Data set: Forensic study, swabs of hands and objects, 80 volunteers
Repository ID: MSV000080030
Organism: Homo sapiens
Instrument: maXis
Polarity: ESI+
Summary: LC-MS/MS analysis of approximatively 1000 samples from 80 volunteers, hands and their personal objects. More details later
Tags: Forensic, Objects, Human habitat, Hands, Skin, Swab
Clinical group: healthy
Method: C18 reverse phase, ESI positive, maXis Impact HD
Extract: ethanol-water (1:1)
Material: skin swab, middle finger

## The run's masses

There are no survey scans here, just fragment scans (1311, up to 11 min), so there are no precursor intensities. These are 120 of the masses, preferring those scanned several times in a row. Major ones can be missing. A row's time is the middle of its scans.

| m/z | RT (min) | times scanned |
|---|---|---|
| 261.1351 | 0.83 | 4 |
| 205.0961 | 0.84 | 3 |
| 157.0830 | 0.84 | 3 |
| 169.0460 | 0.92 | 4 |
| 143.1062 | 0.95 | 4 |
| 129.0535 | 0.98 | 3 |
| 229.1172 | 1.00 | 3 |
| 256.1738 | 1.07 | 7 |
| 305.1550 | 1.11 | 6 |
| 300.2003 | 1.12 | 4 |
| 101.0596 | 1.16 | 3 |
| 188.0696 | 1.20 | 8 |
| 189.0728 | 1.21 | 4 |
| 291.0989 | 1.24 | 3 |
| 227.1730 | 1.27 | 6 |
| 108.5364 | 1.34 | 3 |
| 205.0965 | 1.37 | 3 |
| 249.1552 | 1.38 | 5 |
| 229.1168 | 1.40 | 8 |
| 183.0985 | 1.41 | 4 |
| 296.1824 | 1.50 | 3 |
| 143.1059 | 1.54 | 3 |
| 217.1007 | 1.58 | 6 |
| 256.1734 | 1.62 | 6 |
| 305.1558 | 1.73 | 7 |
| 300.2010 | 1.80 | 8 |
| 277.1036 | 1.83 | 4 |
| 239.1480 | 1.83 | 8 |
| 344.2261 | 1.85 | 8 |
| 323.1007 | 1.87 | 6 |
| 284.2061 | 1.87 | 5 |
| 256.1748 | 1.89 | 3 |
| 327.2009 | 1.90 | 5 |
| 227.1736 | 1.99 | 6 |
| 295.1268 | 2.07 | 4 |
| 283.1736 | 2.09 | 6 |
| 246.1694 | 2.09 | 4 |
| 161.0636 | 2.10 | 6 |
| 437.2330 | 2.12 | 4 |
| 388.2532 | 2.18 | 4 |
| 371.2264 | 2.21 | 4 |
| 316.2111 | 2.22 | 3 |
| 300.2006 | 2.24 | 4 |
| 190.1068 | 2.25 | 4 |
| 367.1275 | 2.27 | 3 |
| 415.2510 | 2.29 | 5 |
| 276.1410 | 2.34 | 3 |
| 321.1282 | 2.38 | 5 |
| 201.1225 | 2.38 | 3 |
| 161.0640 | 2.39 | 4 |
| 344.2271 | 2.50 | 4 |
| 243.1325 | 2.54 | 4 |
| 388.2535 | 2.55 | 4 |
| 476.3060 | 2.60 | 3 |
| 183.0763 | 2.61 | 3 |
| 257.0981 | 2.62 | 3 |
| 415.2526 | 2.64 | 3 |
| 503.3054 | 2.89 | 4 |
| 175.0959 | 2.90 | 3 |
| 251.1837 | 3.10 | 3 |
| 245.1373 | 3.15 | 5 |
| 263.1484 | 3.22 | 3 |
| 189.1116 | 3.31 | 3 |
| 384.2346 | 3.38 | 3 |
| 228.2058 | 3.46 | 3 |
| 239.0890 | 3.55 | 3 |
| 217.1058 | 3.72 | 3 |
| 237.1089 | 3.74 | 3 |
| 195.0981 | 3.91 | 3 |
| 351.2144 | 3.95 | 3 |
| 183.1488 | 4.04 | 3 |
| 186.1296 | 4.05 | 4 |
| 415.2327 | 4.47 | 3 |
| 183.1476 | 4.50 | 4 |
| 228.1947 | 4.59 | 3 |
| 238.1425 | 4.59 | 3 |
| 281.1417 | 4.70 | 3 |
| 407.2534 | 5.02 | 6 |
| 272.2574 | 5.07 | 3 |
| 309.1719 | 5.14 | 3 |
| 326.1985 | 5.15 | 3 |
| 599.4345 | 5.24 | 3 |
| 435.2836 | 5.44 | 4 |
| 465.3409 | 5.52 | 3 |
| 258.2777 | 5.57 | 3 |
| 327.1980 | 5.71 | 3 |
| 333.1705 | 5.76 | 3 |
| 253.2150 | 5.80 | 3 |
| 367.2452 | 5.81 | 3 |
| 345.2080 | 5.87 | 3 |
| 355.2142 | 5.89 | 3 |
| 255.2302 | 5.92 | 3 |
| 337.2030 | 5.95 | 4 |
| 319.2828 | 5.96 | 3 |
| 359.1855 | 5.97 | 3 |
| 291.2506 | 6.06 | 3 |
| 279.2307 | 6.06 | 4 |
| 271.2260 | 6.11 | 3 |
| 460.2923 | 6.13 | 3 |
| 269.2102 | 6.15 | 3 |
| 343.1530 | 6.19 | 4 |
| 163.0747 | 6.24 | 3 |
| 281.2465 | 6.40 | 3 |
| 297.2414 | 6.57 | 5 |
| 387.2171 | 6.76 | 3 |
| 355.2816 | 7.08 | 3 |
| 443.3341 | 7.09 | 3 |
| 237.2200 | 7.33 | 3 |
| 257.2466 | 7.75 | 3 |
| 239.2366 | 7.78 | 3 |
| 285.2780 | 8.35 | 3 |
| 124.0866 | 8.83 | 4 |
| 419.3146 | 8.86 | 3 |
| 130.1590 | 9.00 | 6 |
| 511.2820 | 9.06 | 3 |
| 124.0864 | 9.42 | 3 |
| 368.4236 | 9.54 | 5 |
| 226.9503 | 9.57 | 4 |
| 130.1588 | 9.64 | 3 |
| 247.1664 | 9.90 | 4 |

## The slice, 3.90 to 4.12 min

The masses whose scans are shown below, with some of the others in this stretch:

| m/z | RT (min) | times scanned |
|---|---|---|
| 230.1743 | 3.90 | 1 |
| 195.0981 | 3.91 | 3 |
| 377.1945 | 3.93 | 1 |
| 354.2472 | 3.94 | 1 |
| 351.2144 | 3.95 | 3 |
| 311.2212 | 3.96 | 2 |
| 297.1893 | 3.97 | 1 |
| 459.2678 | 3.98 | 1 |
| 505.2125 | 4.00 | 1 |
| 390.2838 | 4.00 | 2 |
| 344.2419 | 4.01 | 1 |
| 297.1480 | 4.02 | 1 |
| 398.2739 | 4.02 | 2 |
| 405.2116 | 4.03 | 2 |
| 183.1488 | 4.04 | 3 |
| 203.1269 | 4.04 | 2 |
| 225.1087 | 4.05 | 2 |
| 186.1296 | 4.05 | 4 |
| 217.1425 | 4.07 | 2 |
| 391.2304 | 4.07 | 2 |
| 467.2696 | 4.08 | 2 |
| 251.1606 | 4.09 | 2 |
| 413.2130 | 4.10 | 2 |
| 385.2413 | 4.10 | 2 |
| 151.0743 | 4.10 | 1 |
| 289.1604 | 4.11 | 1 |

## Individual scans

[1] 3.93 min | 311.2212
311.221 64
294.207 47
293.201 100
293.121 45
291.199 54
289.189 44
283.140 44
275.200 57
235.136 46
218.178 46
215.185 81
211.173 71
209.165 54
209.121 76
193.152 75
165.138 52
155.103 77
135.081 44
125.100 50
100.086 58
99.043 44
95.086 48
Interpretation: Composition C18H31O4+; not identified further. This scan alone may not settle the call. Some main peaks are unassigned, so the spectrum may be mixed.

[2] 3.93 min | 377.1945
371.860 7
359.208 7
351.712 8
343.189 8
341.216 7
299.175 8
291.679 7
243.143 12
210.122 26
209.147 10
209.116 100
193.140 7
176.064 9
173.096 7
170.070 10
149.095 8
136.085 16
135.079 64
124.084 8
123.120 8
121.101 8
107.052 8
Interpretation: Assigned product ions: 209.116 C12H17O3+, 135.079 C9H11O+. Likely Bisphenol A bis(2,3-dihydroxypropyl) ether, CC(C)(c1ccc(OCC(O)CO)cc1)c1ccc(OCC(O)CO)cc1 (C21H28O6, [M+H]+). Class: Benzene and substituted derivatives.
Candidates for C21H28O6 [M+H]+, with the chance of each: Bisphenol A bis(2,3-dihydroxypropyl) ether, CC(C)(c1ccc(OCC(O)CO)cc1)c1ccc(OCC(O)CO)cc1, p=84%; CC(C)(c1ccc(OCCOCO)cc1)c1ccc(OCCOCO)cc1, p=5%; not listed, p=11%

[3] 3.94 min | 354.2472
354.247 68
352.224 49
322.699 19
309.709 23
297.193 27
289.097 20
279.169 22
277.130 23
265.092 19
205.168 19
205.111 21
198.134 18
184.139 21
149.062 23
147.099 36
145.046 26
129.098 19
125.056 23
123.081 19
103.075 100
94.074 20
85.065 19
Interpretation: Small ions: 123.081 C8H11O+, 85.065 C5H9O+.

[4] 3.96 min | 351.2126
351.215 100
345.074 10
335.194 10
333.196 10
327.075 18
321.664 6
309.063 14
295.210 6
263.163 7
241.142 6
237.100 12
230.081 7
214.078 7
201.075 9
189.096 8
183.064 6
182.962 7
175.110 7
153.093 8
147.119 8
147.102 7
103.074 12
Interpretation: Ion formula probably C18H32NaO5+. This ion alone may not settle the call.

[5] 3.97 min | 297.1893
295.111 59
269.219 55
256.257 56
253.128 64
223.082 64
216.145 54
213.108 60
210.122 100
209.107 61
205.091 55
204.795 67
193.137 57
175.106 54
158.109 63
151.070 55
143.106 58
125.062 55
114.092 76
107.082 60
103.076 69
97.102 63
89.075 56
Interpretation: Ion formula probably C13H29O7+. This scan alone may not settle the call. Some main peaks are unassigned, so the spectrum may be mixed.

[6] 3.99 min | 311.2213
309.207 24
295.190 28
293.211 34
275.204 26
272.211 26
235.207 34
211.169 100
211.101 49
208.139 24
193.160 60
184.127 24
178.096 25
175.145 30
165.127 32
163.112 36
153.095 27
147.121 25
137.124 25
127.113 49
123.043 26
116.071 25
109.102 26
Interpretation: Fragments: 293.211 C18H29O3+, 211.169 C13H23O2+, 163.112 C11H15O+. Composition C18H31O4+; not identified further.

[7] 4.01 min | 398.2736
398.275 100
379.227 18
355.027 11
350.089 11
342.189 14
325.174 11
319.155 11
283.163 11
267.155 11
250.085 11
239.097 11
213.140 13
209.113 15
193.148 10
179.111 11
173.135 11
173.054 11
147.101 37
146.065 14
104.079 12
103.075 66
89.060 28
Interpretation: Small ions: 173.054 C6H9N2O4+, 89.060 C4H9O2+. Possible markers: 89.060 (polyethylene glycol unit).

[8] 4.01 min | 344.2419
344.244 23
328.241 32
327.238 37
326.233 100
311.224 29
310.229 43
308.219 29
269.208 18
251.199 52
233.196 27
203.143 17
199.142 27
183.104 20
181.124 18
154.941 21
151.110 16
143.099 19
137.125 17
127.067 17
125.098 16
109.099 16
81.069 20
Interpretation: Composition C18H34NO5+; not identified further. Some main peaks are unassigned, so the spectrum may be mixed.

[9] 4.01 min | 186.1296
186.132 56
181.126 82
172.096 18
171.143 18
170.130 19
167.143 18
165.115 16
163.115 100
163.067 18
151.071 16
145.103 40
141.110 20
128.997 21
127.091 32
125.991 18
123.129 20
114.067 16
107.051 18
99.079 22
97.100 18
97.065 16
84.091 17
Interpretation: Small ions: 97.100 C7H13+.

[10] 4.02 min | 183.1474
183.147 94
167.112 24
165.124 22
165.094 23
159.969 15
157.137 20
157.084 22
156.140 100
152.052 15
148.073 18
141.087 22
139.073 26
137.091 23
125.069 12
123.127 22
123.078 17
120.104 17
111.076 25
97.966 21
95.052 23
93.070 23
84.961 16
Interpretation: Ion formula probably C10H19N2O+. This scan alone may not settle the call. Some main peaks are unassigned, so the spectrum may be mixed.

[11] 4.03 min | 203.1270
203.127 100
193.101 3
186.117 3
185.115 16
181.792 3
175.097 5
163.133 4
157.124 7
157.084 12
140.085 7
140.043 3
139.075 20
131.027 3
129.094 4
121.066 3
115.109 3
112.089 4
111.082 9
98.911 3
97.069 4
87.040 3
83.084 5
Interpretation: Assigned ions: 185.115 C10H17O3+, 175.097 C8H15O4+, 157.084 C8H13O3+, 139.075 C8H11O2+. Composition C10H19O4+; not identified further.

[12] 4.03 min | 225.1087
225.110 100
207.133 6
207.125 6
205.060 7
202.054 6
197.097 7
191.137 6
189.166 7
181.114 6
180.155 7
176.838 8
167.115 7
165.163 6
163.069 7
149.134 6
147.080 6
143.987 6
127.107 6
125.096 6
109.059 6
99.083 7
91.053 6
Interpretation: Composition C10H18NaO4+; not identified further. This ion alone may not settle the call.

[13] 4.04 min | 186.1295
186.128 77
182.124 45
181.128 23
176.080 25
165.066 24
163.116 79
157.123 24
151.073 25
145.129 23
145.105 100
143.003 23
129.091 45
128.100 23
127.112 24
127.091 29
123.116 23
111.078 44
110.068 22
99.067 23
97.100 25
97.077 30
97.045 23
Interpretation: Small ions: 123.116 C9H15+, 97.100 C7H13+.

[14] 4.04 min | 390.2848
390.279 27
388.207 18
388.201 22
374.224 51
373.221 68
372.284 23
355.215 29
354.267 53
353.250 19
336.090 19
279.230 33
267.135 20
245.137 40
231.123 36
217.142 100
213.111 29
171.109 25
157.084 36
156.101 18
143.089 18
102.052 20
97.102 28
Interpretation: Small ions: 97.102 C7H13+.

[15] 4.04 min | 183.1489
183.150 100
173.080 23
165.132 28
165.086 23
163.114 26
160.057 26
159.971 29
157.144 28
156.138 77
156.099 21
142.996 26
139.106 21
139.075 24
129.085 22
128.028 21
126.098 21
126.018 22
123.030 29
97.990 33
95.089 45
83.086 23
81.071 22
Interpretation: Neutral losses: HCN to 156.138. Small ions: 83.086 C6H11+, 81.071 C6H9+.

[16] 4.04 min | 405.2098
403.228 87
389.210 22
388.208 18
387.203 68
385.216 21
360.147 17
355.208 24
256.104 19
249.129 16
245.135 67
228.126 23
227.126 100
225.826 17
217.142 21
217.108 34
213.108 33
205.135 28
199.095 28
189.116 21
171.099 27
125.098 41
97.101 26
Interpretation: Small ions: 97.101 C7H13+.

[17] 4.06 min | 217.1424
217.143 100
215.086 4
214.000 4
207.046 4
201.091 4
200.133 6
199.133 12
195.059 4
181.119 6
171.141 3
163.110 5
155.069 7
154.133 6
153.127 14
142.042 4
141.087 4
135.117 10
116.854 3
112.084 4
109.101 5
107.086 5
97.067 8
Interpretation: Peaks explained: 199.133 C11H19O3+, 153.127 C10H17O+. Composition C11H21O4+; not identified further.

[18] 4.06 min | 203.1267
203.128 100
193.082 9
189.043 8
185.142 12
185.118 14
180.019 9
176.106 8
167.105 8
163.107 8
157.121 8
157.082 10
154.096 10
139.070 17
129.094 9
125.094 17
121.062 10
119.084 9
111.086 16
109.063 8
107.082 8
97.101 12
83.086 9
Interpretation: Fragment formulas: 119.084 C9H11+, 109.063 C7H9O+, 97.101 C7H13+, 83.086 C6H11+. Ion formula probably C10H19O4+.

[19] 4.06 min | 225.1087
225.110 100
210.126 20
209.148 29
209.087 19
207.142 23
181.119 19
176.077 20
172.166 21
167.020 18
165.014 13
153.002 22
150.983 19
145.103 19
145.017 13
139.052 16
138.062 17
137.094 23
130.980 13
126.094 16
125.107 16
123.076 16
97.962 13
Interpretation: Composition C10H18NaO4+; not identified further. This ion alone may not settle the call. Some main peaks are unassigned, so the spectrum may be mixed.

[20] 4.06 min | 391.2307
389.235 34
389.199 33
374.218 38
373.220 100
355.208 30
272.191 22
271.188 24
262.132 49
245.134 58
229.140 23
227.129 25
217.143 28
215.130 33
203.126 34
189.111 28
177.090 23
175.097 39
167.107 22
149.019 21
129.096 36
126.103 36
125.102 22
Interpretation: [M+H]+ of C20H32F2O5; best candidate, uncertain: Lubiprostone, CCCCC(F)(F)C1(O)CCC2C(CC(=O)C2CCCCCCC(=O)O)O1. This scan alone may not settle the call.
Candidates for C20H32F2O5 [M+H]+, with the chance of each: Lubiprostone, CCCCC(F)(F)C1(O)CCC2C(CC(=O)C2CCCCCCC(=O)O)O1, p=51%; CCCCCC(C(=O)O)C1C(=O)CC2OC(O)(C(F)(F)CCCC)CCC21, p=3%; not listed, p=46%

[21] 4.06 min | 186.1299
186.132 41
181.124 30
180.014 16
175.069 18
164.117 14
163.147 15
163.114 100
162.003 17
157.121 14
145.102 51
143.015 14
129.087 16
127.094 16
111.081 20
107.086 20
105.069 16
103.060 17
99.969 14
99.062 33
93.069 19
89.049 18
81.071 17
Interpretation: Small ions: 107.086 C8H11+.

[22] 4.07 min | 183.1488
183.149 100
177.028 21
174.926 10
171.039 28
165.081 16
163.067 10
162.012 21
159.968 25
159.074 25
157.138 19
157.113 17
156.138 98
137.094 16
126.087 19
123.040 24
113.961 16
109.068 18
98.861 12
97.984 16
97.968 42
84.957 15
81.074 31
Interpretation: Ion formula probably C10H19N2O+. Some main peaks are unassigned, so the spectrum may be mixed.

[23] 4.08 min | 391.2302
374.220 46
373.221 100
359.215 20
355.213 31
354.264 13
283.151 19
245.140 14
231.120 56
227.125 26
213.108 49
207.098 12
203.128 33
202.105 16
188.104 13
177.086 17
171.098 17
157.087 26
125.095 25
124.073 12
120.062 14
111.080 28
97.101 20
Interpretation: Neutral losses: H2O to 373.221. Small ions: 97.101 C7H13+.

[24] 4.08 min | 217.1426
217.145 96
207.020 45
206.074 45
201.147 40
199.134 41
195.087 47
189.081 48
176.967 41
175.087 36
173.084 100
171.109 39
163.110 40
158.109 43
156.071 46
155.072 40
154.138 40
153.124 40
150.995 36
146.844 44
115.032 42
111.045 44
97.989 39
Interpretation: No confident match or formula.

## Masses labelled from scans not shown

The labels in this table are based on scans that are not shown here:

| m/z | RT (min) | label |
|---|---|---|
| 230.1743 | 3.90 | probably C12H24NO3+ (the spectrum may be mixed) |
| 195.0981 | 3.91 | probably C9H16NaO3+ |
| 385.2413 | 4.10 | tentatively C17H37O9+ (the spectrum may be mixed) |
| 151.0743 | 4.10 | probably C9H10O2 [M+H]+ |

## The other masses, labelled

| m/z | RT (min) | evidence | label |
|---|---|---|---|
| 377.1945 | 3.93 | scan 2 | likely Bisphenol A bis(2,3-dihydroxypropyl) ether, C21H28O6 [M+H]+, usually a lab contaminant |
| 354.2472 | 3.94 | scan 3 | unassigned |
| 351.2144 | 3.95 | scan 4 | tentatively C18H32NaO5+ |
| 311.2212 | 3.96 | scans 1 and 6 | probably C18H31O4+ (the spectrum may be mixed) |
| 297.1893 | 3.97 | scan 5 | tentatively C13H29O7+ (the spectrum may be mixed) |
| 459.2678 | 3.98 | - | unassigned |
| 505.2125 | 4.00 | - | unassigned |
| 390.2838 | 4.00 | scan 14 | unassigned |
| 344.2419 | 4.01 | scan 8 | probably C18H34NO5+ (the spectrum may be mixed) |
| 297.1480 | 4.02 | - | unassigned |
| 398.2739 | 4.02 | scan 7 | unassigned |
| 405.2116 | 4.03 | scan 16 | unassigned |
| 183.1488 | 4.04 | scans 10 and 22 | tentatively C10H19N2O+ (the spectrum may be mixed) |
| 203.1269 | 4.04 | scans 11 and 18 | probably C10H19O4+ |
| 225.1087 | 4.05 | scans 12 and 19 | probably C10H18NaO4+ |
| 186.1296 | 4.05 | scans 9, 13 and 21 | unassigned |
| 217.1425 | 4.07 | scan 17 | probably C11H21O4+ |
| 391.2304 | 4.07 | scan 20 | tentatively Lubiprostone, C20H32F2O5 [M+H]+ |
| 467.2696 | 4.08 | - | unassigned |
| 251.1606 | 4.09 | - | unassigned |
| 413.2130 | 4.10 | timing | probably [M+Na]+ of the molecule that gives 391.2304 (tentatively Lubiprostone) |
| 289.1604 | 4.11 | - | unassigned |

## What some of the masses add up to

- At 4.07 min, 2 masses probably come from one molecule, tentatively Lubiprostone (C20H32F2O5): 391.2304 [M+H]+ and 413.2130 [M+Na]+.